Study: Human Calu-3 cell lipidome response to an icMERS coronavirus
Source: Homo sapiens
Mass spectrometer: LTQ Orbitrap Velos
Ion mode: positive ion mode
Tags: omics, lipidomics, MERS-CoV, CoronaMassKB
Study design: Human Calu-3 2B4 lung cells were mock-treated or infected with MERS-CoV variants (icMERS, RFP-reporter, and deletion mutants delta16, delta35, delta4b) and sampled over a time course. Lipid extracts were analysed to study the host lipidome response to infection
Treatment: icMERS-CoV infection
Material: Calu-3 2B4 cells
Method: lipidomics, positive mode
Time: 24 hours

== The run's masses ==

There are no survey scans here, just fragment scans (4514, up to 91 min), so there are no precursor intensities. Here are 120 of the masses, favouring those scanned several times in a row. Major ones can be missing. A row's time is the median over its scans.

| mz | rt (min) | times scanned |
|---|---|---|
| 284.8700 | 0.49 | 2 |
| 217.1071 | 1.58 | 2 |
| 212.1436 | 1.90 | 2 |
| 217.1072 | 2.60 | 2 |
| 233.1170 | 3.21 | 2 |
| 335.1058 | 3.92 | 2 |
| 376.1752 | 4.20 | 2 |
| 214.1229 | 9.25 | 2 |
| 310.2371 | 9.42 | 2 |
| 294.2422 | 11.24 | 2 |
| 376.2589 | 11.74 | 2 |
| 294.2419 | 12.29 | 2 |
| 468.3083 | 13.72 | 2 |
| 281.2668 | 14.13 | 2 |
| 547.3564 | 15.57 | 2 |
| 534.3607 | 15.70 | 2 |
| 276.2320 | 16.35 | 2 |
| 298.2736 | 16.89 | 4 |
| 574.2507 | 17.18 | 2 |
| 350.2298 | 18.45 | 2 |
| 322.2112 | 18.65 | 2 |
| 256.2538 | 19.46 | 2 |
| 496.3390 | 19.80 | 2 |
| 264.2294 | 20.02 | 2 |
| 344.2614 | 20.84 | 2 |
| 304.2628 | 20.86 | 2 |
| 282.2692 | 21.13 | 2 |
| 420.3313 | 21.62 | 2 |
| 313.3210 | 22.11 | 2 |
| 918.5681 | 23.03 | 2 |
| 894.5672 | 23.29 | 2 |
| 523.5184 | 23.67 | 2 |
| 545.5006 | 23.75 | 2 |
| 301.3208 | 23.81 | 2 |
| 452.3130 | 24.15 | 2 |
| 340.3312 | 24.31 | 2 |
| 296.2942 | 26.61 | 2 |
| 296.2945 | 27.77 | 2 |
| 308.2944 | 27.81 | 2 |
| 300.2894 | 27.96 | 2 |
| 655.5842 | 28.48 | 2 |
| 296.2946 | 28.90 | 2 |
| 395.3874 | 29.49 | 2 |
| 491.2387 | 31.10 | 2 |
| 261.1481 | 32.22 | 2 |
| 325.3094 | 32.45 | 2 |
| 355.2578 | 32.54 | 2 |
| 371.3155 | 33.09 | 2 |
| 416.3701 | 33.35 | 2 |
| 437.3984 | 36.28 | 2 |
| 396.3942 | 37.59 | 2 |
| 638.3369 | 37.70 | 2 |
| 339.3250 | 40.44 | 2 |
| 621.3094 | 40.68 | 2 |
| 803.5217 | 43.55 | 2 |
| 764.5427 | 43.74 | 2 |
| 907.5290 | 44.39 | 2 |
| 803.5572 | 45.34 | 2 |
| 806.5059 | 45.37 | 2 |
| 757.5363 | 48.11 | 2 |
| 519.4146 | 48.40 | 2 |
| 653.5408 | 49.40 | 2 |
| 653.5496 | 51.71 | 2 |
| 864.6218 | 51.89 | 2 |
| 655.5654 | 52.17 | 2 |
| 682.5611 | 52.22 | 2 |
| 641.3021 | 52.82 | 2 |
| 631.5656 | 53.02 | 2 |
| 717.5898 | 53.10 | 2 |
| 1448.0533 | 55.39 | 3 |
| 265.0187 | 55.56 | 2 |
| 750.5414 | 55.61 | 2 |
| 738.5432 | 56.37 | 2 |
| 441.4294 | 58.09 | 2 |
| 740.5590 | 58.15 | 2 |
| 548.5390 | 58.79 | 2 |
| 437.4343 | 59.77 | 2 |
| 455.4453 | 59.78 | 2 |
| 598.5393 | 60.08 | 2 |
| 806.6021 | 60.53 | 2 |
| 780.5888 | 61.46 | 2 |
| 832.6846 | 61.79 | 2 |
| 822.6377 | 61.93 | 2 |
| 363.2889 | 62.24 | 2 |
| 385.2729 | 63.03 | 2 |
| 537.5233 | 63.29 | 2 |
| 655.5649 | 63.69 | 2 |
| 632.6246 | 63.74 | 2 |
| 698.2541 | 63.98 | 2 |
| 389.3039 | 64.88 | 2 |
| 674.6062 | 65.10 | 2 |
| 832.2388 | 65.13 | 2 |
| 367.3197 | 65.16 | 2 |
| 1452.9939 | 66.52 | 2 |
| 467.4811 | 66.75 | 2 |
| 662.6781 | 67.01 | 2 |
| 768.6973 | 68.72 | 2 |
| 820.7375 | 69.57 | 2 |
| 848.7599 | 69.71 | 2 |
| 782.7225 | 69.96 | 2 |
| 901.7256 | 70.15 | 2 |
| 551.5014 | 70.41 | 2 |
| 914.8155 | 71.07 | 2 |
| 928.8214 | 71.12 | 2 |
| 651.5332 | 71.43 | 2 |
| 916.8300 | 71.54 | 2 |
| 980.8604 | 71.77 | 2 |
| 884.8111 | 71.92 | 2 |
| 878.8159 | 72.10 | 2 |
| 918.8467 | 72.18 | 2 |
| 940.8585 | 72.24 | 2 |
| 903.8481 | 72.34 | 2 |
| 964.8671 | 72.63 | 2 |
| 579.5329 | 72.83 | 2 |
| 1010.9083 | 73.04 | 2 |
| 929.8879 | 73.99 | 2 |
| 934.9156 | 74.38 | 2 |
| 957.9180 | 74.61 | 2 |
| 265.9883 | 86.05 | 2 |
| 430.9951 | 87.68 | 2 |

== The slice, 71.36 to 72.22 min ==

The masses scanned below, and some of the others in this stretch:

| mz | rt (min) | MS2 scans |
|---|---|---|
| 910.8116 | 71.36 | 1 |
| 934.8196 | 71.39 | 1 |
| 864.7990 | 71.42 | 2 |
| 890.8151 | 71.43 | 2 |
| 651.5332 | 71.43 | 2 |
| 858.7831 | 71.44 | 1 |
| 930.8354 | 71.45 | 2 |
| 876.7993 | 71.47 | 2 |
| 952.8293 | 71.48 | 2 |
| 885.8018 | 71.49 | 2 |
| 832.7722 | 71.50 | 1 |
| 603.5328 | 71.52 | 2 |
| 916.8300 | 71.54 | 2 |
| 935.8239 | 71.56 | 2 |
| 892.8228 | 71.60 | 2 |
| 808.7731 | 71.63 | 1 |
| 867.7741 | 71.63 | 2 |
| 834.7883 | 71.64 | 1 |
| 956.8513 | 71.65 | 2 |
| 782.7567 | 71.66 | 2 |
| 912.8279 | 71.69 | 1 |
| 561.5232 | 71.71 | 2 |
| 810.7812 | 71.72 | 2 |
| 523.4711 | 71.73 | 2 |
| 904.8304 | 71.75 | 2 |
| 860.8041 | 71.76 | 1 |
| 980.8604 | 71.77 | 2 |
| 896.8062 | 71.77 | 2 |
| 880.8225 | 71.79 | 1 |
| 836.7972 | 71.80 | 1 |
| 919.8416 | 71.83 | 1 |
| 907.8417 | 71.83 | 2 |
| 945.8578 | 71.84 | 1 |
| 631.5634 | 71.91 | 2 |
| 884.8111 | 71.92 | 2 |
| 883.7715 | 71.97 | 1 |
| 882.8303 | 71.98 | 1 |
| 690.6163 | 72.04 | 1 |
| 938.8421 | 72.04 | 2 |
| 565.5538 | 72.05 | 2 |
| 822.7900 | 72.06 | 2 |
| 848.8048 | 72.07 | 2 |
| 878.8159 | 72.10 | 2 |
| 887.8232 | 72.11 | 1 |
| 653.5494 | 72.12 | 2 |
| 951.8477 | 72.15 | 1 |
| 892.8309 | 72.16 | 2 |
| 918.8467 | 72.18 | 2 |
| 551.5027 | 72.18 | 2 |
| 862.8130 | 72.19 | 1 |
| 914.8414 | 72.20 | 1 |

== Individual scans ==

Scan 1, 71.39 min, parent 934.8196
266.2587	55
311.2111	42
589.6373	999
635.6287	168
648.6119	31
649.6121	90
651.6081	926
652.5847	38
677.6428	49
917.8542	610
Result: Best ion formula, uncertain: C61H108NO5+. This scan alone may not settle the call.

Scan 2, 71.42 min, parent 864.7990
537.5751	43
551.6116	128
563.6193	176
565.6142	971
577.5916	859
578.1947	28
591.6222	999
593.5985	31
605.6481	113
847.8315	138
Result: Composition C54H106NO6+; not identified further. This scan alone may not settle the call.
Fragment ions:
551.6116 C38H79O+
577.5916 C39H77O2+

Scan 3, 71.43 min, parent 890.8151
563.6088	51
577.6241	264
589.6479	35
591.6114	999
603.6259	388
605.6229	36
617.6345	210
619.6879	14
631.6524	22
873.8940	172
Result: Composition C56H108NO6+; not identified further. This scan alone may not settle the call.

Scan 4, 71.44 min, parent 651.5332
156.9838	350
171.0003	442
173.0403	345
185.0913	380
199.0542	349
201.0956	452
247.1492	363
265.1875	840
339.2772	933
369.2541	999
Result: Best ion formula, uncertain: C43H71O4+. This scan alone may not settle the call.

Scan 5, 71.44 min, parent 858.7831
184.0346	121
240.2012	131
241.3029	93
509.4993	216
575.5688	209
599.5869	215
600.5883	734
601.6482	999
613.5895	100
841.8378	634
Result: Best ion formula, uncertain: C55H102NO5+. What was isolated is the M+2 isotope of that ion.

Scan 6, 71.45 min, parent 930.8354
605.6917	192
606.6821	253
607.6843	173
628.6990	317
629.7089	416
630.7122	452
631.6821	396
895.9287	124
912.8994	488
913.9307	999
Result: Composition C59H110NO6+; not identified further. What was isolated is the M+2 isotope of that ion.

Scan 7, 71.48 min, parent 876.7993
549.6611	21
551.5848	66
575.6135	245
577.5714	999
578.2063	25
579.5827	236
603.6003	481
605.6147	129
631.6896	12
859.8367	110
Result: Composition C55H106NO6+; not identified further. This scan alone may not settle the call.

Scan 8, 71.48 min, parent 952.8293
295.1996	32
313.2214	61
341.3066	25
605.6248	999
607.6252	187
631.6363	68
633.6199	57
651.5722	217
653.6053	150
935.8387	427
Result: Best ion formula, uncertain: C61H110NO6+.
Fragment ions:
605.6248 C41H81O2+
631.6363 C43H83O2+
633.6199 C42H81O3+
651.5722 C44H75O3+
653.6053 C41H81O5+

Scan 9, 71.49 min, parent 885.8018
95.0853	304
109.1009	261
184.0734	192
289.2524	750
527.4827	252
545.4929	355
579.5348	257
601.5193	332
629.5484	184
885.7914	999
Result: Low-mass fragments fit 109.1009 C8H13+, 95.0853 C7H11+. No confident formula. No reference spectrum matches.

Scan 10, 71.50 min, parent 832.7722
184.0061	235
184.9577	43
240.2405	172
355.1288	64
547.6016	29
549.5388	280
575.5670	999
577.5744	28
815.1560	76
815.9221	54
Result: Best ion formula, uncertain: C53H102NO5+. This scan alone may not settle the call.

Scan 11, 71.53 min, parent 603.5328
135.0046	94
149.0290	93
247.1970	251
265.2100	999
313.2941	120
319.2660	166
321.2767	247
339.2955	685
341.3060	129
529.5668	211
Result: Best ion formula, uncertain: C39H71O4+.

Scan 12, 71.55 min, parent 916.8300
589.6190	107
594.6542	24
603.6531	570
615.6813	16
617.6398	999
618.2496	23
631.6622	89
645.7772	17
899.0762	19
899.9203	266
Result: Best ion formula, uncertain: C58H110NO6+. This scan alone may not settle the call.

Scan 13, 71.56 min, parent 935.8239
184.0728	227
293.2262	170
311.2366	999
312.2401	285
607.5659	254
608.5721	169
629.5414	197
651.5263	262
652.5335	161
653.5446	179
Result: Best ion formula, uncertain: C61H108NO5+.

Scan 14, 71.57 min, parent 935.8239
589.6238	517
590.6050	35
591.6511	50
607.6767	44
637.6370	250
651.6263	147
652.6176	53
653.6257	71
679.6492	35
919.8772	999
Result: Best ion formula, uncertain: C61H108NO5+. What was isolated is the M+1 isotope of that ion.

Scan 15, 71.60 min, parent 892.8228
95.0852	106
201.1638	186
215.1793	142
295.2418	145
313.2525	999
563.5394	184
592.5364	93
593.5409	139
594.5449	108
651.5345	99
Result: Best ion formula, uncertain: C56H108NO6+.

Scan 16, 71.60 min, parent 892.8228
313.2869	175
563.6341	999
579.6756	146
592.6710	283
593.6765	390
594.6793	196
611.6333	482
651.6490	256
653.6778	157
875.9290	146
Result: Best ion formula, uncertain: C56H108NO6+. What was isolated is the M+2 isotope of that ion.

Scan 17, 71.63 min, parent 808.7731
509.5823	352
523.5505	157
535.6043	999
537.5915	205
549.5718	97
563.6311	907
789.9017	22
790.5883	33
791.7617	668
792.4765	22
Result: Best ion formula, uncertain: C51H102NO5+.

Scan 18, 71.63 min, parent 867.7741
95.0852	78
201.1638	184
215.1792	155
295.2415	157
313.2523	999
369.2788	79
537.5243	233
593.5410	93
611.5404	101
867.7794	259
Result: Best ion formula, uncertain: C57H103O5+.
Fragment ions:
95.0852 C7H11+
201.1638 C15H21+
215.1792 C16H23+
295.2415 C22H31+
313.2523 C22H33O+
369.2788 C25H37O2+
537.5243 C35H69O3+
611.5404 C41H71O3+
867.7794 C57H103O5+ (precursor)

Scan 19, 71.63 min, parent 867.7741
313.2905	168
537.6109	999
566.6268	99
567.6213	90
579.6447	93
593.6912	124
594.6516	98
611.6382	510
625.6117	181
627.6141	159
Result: Best ion formula, uncertain: C57H103O5+. This scan alone may not settle the call. Some main peaks are unassigned, so the spectrum may be mixed.

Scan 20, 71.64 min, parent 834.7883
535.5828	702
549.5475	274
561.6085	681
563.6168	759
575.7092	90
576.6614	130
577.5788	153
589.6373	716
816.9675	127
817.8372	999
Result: Best ion formula, uncertain: C53H104NO5+.

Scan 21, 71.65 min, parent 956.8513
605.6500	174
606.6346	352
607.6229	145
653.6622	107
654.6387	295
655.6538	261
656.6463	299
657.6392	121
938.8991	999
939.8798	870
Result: Best ion formula, uncertain: C61H112NO6+. What was isolated is the M+2 isotope of that ion.

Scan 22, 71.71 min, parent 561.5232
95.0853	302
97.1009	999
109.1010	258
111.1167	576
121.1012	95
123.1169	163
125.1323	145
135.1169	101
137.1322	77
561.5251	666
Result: Candidate ion formulas, none certain: C37H69O3+, score 0.86. If C37H69O3+: peaks explained: 137.1322 C10H17+, 135.1169 C10H15+, 125.1323 C9H17+, 123.1169 C9H15+, 121.1012 C9H13+, 111.1167 C8H15+, 109.1010 C8H13+, 97.1009 C7H13+, 95.0853 C7H11+. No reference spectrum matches.

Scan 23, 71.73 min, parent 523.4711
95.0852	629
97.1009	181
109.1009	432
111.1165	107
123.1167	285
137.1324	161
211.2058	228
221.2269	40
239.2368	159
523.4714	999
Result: Best ion formula, uncertain: C33H63O4+.
Fragment ions:
95.0852 C7H11+
97.1009 C7H13+
109.1009 C8H13+
111.1165 C8H15+
123.1167 C9H15+
137.1324 C10H17+
211.2058 C14H27O+
221.2269 C16H29+
239.2368 C16H31O+
523.4714 C33H63O4+ (precursor)

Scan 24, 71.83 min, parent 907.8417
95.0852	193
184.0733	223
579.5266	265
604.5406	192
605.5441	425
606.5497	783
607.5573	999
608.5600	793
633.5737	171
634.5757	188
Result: Composition C56H111N2O6+; not identified further. Another ion of the same compound would help confirm this.

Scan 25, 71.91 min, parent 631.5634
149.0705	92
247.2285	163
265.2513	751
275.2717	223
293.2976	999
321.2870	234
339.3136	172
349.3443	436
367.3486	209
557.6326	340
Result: Best ion formula, uncertain: C41H75O4+. This scan alone may not settle the call.

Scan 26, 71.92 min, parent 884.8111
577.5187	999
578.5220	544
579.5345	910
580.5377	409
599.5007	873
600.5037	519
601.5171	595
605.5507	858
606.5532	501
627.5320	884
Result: No confident formula. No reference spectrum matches.

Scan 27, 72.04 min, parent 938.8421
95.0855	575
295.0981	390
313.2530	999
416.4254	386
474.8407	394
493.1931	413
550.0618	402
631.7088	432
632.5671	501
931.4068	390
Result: Best ion formula, uncertain: C61H110NO5+. What was isolated is the M+2 isotope of that ion.

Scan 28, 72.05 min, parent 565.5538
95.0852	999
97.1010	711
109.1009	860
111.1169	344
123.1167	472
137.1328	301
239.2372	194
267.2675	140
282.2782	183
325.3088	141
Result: Candidate ion formulas, none certain: C37H73O3+, score 0.83. If right, neutral C37H72O3, [M+H]+. If C37H73O3+: fragment formulas: 325.3088 C21H41O2+, 267.2675 C18H35O+, 239.2372 C16H31O+, 137.1328 C10H17+, 123.1167 C9H15+, 111.1169 C8H15+, 109.1009 C8H13+, 97.1010 C7H13+, 95.0852 C7H11+. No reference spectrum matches.

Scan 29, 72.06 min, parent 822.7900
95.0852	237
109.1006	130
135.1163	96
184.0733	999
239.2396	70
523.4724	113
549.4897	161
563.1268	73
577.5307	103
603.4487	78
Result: Low-mass fragments fit 135.1163 C10H15+, 109.1006 C8H13+, 95.0852 C7H11+. No confident formula. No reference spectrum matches.

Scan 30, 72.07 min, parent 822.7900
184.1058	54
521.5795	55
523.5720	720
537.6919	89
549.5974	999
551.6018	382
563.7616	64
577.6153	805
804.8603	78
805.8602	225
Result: Best ion formula, uncertain: C52H104NO5+.
Fragment ions:
549.5974 C38H77O+

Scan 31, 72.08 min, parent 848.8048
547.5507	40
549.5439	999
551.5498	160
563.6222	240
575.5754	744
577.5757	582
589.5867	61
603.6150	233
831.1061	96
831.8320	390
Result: Best ion formula, uncertain: C54H106NO5+. This scan alone may not settle the call.

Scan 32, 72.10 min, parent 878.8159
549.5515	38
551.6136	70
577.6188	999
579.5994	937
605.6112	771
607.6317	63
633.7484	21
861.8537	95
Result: Best ion formula, uncertain: C55H108NO6+. This scan alone may not settle the call.

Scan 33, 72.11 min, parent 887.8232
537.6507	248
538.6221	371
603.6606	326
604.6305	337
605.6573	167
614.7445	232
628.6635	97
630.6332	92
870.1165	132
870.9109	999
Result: Best ion formula, uncertain: C57H108NO5+. What was isolated is the M+1 isotope of that ion.

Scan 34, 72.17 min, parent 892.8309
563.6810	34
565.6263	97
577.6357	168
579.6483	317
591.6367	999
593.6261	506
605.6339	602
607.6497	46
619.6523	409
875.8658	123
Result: Best ion formula, uncertain: C56H110NO6+.

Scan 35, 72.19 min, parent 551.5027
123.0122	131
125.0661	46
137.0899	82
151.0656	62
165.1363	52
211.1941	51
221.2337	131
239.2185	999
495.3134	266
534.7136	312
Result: Composition C35H67O4+; not identified further. This scan alone may not settle the call.

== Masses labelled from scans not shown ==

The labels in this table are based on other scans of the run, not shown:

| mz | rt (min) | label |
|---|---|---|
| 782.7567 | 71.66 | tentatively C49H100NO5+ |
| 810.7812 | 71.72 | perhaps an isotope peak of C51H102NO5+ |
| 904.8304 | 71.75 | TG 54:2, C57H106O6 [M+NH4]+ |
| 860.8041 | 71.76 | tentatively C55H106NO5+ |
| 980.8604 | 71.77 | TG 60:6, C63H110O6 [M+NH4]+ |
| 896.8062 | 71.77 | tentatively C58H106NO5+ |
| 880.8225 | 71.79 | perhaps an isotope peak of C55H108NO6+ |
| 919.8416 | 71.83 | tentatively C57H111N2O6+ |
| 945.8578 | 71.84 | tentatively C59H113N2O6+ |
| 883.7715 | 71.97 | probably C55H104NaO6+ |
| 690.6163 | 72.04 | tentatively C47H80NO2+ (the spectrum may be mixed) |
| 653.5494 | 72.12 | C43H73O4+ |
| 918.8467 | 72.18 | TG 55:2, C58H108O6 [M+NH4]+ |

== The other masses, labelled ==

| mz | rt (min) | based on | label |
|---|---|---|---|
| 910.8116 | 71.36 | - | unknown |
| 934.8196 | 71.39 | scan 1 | tentatively C61H108NO5+ |
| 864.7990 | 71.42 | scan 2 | probably C54H106NO6+ |
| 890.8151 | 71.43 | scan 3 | probably C56H108NO6+ |
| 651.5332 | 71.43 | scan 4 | tentatively C43H71O4+ |
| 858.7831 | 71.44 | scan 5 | perhaps an isotope peak of C55H102NO5+ |
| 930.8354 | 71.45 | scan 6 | perhaps an isotope peak of C59H110NO6+ |
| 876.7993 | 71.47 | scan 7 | probably C55H106NO6+ |
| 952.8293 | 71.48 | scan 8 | tentatively C61H110NO6+ |
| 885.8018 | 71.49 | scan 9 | unknown |
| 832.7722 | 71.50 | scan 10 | tentatively C53H102NO5+ |
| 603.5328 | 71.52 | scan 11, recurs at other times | tentatively C39H71O4+ (perhaps background, or a peak's tail) |
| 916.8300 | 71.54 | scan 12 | tentatively C58H110NO6+ |
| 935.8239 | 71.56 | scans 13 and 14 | perhaps an isotope peak of C61H108NO5+ |
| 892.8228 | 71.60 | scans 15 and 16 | perhaps an isotope peak of C56H108NO6+ |
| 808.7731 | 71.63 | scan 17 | tentatively C51H102NO5+ |
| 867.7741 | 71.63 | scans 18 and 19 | tentatively C57H103O5+ |
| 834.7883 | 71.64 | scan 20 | tentatively C53H104NO5+ |
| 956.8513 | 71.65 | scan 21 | perhaps an isotope peak of C61H112NO6+ |
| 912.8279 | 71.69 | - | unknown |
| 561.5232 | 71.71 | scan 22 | unknown |
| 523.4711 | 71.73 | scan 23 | tentatively C33H63O4+ |
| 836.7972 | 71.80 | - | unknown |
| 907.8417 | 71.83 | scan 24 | probably C56H111N2O6+ |
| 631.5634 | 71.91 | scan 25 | tentatively C41H75O4+ |
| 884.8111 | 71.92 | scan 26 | unknown |
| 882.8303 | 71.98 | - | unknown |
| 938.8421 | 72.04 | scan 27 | perhaps an isotope peak of C61H110NO5+ |
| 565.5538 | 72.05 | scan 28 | unknown |
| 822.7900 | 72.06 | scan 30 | tentatively C52H104NO5+ |
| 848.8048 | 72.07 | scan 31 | tentatively C54H106NO5+ |
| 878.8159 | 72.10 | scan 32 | tentatively C55H108NO6+ |
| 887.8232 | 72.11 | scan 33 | perhaps an isotope peak of C57H108NO5+ |
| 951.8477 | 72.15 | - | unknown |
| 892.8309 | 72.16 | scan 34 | tentatively C56H110NO6+ |
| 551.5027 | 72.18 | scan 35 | probably C35H67O4+ |
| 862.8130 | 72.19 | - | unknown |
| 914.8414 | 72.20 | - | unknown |